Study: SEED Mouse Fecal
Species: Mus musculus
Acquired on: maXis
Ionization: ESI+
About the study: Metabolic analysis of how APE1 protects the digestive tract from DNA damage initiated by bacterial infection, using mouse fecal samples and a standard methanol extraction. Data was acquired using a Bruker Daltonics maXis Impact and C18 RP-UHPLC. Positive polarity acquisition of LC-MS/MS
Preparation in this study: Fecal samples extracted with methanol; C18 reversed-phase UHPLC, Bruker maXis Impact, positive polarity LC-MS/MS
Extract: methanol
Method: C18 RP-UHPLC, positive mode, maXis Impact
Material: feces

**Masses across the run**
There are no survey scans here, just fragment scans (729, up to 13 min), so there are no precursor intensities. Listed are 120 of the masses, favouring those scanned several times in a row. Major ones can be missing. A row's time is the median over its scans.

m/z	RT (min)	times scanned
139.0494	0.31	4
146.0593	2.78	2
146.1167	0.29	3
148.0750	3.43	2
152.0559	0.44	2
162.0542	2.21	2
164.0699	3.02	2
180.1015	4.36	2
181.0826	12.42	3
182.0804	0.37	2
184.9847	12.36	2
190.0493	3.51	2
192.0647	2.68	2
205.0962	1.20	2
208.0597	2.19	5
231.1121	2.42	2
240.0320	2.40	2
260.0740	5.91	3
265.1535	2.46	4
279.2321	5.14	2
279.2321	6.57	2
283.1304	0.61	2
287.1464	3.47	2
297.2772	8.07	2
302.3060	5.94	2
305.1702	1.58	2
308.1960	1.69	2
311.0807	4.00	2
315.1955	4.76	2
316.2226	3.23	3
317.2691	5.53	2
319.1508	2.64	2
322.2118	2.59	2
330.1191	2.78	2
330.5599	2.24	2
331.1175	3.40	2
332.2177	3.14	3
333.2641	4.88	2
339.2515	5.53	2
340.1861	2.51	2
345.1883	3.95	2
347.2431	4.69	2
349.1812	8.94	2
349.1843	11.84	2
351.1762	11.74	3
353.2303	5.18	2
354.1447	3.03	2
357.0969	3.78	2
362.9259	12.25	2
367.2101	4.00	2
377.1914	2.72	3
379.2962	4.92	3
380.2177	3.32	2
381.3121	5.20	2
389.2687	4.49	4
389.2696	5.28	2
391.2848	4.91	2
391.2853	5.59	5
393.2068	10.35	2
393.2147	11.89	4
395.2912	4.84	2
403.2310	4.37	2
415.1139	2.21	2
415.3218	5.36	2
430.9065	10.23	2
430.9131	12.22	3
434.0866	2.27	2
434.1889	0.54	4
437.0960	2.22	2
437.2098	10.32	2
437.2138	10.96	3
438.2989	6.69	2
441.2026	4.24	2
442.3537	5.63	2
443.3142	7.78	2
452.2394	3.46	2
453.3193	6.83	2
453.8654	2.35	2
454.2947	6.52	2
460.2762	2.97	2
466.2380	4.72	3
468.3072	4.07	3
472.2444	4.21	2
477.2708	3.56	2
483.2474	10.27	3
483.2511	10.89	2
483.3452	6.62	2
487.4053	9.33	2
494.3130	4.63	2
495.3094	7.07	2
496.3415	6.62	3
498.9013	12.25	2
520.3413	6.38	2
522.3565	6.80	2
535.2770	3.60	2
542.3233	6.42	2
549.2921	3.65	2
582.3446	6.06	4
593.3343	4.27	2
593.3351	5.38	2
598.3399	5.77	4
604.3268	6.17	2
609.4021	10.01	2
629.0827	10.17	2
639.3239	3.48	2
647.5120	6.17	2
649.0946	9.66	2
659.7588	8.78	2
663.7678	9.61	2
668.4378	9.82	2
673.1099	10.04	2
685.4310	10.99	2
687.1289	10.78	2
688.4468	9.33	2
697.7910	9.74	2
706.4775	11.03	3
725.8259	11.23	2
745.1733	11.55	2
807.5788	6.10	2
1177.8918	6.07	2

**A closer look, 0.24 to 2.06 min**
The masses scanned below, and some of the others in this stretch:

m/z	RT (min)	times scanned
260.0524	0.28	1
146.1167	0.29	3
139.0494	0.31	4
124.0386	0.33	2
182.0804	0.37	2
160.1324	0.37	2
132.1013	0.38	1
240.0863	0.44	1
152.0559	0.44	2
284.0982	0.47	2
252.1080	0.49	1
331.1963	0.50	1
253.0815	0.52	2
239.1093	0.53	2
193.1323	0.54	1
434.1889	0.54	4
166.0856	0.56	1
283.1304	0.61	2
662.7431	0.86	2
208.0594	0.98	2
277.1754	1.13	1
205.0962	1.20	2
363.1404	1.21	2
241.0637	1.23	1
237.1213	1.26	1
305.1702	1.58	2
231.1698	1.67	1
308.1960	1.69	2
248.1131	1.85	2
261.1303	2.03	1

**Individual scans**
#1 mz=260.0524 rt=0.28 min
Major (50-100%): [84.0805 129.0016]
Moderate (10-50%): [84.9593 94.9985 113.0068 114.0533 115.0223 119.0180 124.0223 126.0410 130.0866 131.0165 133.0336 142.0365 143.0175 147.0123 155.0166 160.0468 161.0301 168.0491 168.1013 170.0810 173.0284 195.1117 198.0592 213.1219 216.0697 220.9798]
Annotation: Ion formula probably C11H11NNaO5+. Another ion of the same compound would help confirm this.

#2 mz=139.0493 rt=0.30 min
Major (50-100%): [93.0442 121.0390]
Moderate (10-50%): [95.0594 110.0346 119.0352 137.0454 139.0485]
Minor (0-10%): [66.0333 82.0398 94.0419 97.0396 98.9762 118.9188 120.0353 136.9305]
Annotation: Likely Urocanic acid, O=C(O)C=Cc1cnc[nH]1 (C6H6N2O2, [M+H]+). Likely class: Azoles.
Peak assignments:
  121.0390: C6H5N2O+ (loss of H2O)
  95.0594: C5H7N2+ (loss of CO2)
  93.0442: C5H5N2+ (loss of CH2O2)
  66.0333: C4H4N+ (loss of C2H3NO2)
Possible structures for C6H6N2O2 [M+H]+ (probability):
  Urocanic acid, O=C(O)C=Cc1cnc[nH]1 (83%)
  2-(1H-pyrimidin-6-ylidene)acetic acid, O=C(O)C=C1C=CN=CN1 (6%)
  other (11%)

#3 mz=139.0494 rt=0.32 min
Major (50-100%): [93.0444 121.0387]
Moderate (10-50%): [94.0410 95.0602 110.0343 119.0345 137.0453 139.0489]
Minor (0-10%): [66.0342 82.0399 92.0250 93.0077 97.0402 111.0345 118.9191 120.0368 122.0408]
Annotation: Likely Urocanic acid, O=C(O)C=Cc1cnc[nH]1 (C6H6N2O2, [M+H]+). Likely class: Azoles.
Peak assignments:
  121.0387: C6H5N2O+ (loss of H2O)
  97.0402: C4H5N2O+ (loss of C2H2O)
  95.0602: C5H7N2+ (loss of CO2)
  93.0444: C5H5N2+ (loss of CH2O2)
Possible structures for C6H6N2O2 [M+H]+ (probability):
  Urocanic acid, O=C(O)C=Cc1cnc[nH]1 (83%)
  2-(1H-pyrimidin-6-ylidene)acetic acid, O=C(O)C=C1C=CN=CN1 (6%)
  other (11%)

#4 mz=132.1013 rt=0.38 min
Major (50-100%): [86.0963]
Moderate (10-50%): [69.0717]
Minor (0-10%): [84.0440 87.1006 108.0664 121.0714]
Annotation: Tentatively Leucine, CC(C)CC(N)C(=O)O or a related isomer (C6H13NO2, [M+H]+). Likely class: Carboxylic acids and derivatives.
Peak assignments:
  86.0963: C5H12N+ (loss of CH2O2)
  84.0440: C4H6NO+

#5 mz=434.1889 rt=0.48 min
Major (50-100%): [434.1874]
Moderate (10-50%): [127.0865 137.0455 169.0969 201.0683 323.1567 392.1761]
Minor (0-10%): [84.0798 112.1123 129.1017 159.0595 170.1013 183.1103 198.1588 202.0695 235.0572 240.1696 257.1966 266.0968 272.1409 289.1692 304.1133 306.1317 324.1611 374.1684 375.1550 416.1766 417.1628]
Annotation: C17H32N5O4S2+; most likely C17H31N5O4S2 as [M+H]+. No structure assigned. A better scan would help confirm this.
Peak assignments:
  434.1874: precursor
  417.1628: C17H29N4O4S2+ (loss of NH3)
  416.1766: C17H30N5O3S2+ (loss of H2O)
  392.1761: C15H30N5O3S2+ (loss of C2H2O)
  375.1550: C15H27N4O3S2+ (loss of C2H5NO)
  374.1684: C15H28N5O2S2+ (loss of C2H4O2)
  323.1567: C12H27N4O2S2+
  306.1317: C12H24N3O2S2+
  289.1692: C12H25N4O2S+
  257.1966: C12H25N4O2+
  240.1696: C12H22N3O2+
  198.1588: C10H20N3O+
  169.0969: C8H13N2O2+
  159.0595: C6H11N2OS+
  129.1017: C6H13N2O+
  127.0865: C6H11N2O+
  112.1123: C7H14N+
  84.0798: C5H10N+

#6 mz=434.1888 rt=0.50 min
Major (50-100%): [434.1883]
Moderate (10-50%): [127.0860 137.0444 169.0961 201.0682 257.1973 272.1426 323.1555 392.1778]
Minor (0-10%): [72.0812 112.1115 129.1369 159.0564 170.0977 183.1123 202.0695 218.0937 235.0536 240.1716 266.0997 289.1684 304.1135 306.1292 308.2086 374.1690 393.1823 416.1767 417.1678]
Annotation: C17H32N5O4S2+; most likely C17H31N5O4S2 as [M+H]+. No structure assigned. Likely class: Carboxylic acids and derivatives.
Peak assignments:
  434.1883: precursor
  416.1767: C17H30N5O3S2+ (loss of H2O)
  392.1778: C15H30N5O3S2+ (loss of C2H2O)
  374.1690: C15H28N5O2S2+ (loss of C2H4O2)
  272.1426: C12H22N3O2S+
  257.1973: C12H25N4O2+
  240.1716: C12H22N3O2+
  183.1123: C9H15N2O2+
  169.0961: C8H13N2O2+
  129.1369: C7H17N2+
  127.0860: C6H11N2O+
  112.1115: C7H14N+
  72.0812: C4H10N+

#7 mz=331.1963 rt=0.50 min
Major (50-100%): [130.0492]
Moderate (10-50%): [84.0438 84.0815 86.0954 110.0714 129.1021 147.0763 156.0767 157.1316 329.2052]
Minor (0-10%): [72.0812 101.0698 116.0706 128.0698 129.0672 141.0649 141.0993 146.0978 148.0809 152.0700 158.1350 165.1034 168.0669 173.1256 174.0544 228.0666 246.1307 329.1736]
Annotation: Ion formula probably C14H27N4O5+.
Peak assignments:
  246.1307: C11H20NO5+ (loss of C3H7N3)
  174.0544: C10H8NO2+
  168.0669: C8H10NO3+
  165.1034: C9H13N2O+
  157.1316: C8H17N2O+
  156.0767: C6H10N3O2+
  152.0700: C8H10NO2+
  147.0763: C5H11N2O3+
  146.0978: C10H12N+
  141.0649: C6H9N2O2+
  130.0492: C5H8NO3+
  129.1021: C6H13N2O+
  129.0672: C5H9N2O2+
  128.0698: C6H10NO2+
  116.0706: C5H10NO2+
  110.0714: C5H8N3+
  101.0698: C4H9N2O+
  86.0954: C5H12N+
  84.0815: C5H10N+
  84.0438: C4H6NO+
  72.0812: C4H10N+

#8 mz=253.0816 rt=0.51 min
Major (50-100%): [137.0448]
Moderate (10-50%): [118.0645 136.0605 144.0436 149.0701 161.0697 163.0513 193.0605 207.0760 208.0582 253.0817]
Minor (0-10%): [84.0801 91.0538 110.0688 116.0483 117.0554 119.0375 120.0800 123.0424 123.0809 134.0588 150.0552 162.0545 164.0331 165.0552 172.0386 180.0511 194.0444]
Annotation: Ion formula probably C11H13N2O5+. A better scan would help confirm this.
Peak assignments:
  253.0817: precursor
  208.0582: C10H10NO4+ (loss of CH3NO)
  207.0760: C10H11N2O3+ (loss of CH2O2)
  194.0444: C9H8NO4+ (loss of C2H5NO)
  193.0605: C9H9N2O3+ (loss of C2H4O2)
  172.0386: C10H6NO2+
  165.0552: C9H9O3+ (loss of C2H4N2O2)
  164.0331: C8H6NO3+ (loss of C3H7NO2)
  163.0513: C8H7N2O2+ (loss of C3H6O3)
  162.0545: C9H8NO2+ (loss of C2H5NO3)
  161.0697: C9H9N2O+ (loss of C2H4O4)
  150.0552: C8H8NO2+
  149.0701: C8H9N2O+
  144.0436: C9H6NO+
  137.0448: C4H9O5+
  134.0588: C8H8NO+
  123.0809: C8H11O+
  123.0424: C7H7O2+
  120.0800: C8H10N+
  118.0645: C8H8N+
  117.0554: C5H9O3+
  116.0483: C8H6N+
  91.0538: C7H7+
  84.0801: C5H10N+

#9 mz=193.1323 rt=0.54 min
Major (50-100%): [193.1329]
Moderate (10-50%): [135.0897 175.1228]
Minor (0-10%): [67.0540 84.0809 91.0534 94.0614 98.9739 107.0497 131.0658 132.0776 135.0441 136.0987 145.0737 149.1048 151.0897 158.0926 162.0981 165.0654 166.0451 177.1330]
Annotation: Ion formula probably C11H17N2O+. A better scan would help confirm this.
Peak assignments:
  193.1329: precursor
  175.1228: C11H15N2+ (loss of H2O)
  135.0897: C8H11N2+ (loss of C3H6O)
  107.0497: C7H7O+ (loss of C4H10N2)
  91.0534: C7H7+
  84.0809: C5H10N+
  67.0540: C5H7+

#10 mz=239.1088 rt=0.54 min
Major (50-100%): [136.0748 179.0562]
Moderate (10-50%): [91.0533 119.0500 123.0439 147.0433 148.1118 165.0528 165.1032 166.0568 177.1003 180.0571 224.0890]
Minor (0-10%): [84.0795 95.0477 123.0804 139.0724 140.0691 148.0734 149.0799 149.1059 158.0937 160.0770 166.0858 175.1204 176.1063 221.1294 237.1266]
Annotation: Small ions: 84.0795 C5H10N+.

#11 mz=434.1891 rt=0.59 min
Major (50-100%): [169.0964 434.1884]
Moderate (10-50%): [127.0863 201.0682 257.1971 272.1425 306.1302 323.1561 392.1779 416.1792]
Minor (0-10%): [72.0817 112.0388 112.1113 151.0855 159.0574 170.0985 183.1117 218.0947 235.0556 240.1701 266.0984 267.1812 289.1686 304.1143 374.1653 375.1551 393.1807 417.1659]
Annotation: C17H32N5O4S2+; most likely C17H31N5O4S2 as [M+H]+. No structure assigned. Likely class: Carboxylic acids and derivatives.
Peak assignments:
  434.1884: precursor
  417.1659: C17H29N4O4S2+ (loss of NH3)
  416.1792: C17H30N5O3S2+ (loss of H2O)
  392.1779: C15H30N5O3S2+ (loss of C2H2O)
  375.1551: C15H27N4O3S2+ (loss of C2H5NO)
  374.1653: C15H28N5O2S2+ (loss of C2H4O2)
  306.1302: C12H24N3O2S2+
  304.1143: C12H22N3O2S2+
  289.1686: C12H25N4O2S+
  272.1425: C12H22N3O2S+
  266.0984: C9H20N3O2S2+
  257.1971: C12H25N4O2+
  240.1701: C12H22N3O2+
  183.1117: C9H15N2O2+
  169.0964: C8H13N2O2+
  159.0574: C6H11N2OS+
  151.0855: C8H11N2O+
  127.0863: C6H11N2O+
  112.1113: C7H14N+
  112.0388: C5H6NO2+
  72.0817: C4H10N+

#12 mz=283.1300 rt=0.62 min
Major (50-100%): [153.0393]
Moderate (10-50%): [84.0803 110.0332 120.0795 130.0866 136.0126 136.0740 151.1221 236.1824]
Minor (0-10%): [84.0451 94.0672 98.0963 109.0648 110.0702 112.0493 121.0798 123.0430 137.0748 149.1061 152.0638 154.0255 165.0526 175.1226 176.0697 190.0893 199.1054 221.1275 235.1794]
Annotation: Composition C13H19N2O5+; not identified further. A better scan would help confirm this. Some main peaks are unassigned, so the spectrum may be mixed.

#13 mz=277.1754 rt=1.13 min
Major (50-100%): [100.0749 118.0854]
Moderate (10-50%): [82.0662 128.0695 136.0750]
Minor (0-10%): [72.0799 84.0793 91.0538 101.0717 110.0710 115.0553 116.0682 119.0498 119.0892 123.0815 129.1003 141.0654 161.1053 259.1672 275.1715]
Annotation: C12H25N2O5+; most likely C12H24N2O5 as [M+H]+. No structure assigned. Likely class: Carboxylic acids and derivatives. A better scan would help confirm this.
Peak assignments:
  161.1053: C10H13N2+
  136.0750: C8H10NO+
  129.1003: C6H13N2O+
  128.0695: C6H10NO2+
  119.0498: C8H7O+
  118.0854: C5H12NO2+
  115.0553: C9H7+
  100.0749: C5H10NO+
  91.0538: C7H7+
  84.0793: C5H10N+
  82.0662: C5H8N+

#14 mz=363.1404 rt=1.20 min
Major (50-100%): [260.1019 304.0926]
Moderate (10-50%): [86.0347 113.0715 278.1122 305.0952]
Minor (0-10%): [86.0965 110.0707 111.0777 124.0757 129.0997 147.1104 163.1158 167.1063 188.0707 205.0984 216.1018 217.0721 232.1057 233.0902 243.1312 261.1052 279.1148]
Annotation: Small ions: 113.0715 C5H9N2O+, 86.0965 C5H12N+. Tentative formulas, best first: C14H23N2O9+ 0.30; C15H19N6O5+ 0.08.

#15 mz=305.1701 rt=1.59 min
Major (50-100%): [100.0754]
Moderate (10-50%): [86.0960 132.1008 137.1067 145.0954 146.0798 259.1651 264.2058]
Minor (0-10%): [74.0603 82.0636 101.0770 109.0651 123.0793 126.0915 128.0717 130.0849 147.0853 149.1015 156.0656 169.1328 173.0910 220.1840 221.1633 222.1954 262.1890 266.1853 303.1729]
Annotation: C13H25N2O6+; most likely C13H24N2O6 as [M+H]+. No structure assigned. A better scan would help confirm this.
Peak assignments:
  259.1651: C12H23N2O4+ (loss of CH2O2)
  169.1328: C9H17N2O+
  156.0656: C7H10NO3+
  146.0798: C6H12NO3+
  145.0954: C6H13N2O2+
  137.1067: C8H13N2+
  132.1008: C6H14NO2+
  128.0717: C6H10NO2+
  126.0915: C7H12NO+
  109.0651: C7H9O+
  100.0754: C5H10NO+
  86.0960: C5H12N+
  82.0636: C5H8N+
  74.0603: C3H8NO+

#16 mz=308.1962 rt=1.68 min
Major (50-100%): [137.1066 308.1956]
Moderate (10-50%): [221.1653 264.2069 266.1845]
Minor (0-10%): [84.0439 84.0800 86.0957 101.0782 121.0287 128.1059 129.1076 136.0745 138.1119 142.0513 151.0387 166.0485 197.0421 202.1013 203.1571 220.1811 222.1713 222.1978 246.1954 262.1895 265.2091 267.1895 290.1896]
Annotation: C16H26N3O3+; most likely C16H25N3O3 as [M+H]+. No structure assigned. Likely class: Carboxylic acids and derivatives. A better scan would help confirm this.
Peak assignments:
  308.1956: precursor
  266.1845: C14H24N3O2+ (loss of C2H2O)
  264.2069: C15H26N3O+ (loss of CO2)
  262.1895: C15H24N3O+ (loss of CH2O2)
  246.1954: C15H24N3+ (loss of CH2O3)
  221.1653: C13H21N2O+ (loss of C3H5NO2)
  220.1811: C13H22N3+ (loss of C3H4O3)
  166.0485: C8H8NO3+
  151.0387: C8H7O3+
  137.1066: C8H13N2+
  136.0745: C8H10NO+
  128.1059: C7H14NO+
  121.0287: C7H5O2+
  86.0957: C5H12N+
  84.0800: C5H10N+
  84.0439: C4H6NO+

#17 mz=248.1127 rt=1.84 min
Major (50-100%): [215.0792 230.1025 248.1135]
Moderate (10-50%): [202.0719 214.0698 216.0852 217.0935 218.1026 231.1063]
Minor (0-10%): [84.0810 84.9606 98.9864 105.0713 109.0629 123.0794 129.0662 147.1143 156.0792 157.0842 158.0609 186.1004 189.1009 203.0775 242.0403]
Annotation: C11H14N5O2+; most likely C11H13N5O2 as [M+H]+. No structure assigned.
Peak assignments:
  248.1135: precursor
  230.1025: C11H12N5O+ (loss of H2O)
  218.1026: C10H12N5O+ (loss of CH2O)
  214.0698: C10H8N5O+
  202.0719: C9H8N5O+ (loss of C2H6O)
  129.0662: C5H9N2O2+
  123.0794: C8H11O+
  105.0713: C8H9+
  84.0810: C5H10N+
Possible structures for C11H13N5O2 [M+H]+ (probability):
  CC(CO)c1cn2c3nc[nH]c3c(=O)n(C)c2n1 (in silico) (14%)
  other (86%)

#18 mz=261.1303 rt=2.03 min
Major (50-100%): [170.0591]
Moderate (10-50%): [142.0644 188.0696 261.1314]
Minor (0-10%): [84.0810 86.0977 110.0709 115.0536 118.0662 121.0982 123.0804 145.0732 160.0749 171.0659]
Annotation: Small ions: 86.0977 C5H12N+, 84.0810 C5H10N+.

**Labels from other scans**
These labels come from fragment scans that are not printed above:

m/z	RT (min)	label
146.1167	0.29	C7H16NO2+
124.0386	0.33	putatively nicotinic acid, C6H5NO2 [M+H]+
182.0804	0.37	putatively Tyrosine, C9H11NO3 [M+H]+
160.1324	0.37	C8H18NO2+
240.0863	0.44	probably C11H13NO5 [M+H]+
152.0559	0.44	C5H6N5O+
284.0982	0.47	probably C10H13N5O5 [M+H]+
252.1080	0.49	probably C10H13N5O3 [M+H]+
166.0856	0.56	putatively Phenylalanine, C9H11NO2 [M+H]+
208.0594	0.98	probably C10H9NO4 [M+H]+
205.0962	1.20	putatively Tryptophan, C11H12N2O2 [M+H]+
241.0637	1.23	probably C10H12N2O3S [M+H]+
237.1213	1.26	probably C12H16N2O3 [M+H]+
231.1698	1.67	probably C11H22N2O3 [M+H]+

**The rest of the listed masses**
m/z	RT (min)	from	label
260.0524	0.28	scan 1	tentatively C11H11NNaO5+
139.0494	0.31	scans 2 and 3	likely Urocanic acid, C6H6N2O2 [M+H]+
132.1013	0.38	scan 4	tentatively Leucine or an isomer, C6H13NO2 [M+H]+
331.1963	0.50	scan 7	tentatively C14H27N4O5+
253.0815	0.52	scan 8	tentatively C11H13N2O5+
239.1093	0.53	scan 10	not assigned
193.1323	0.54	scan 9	tentatively C11H17N2O+
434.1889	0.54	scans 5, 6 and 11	probably C17H31N5O4S2 [M+H]+
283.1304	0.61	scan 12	probably C13H19N2O5+ (the spectrum may be mixed)
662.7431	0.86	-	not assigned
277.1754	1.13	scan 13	probably C12H24N2O5 [M+H]+
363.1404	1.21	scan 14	not assigned
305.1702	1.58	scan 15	probably C13H24N2O6 [M+H]+
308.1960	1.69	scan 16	probably C16H25N3O3 [M+H]+
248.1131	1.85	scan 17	probably C11H13N5O2 [M+H]+
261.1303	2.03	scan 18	not assigned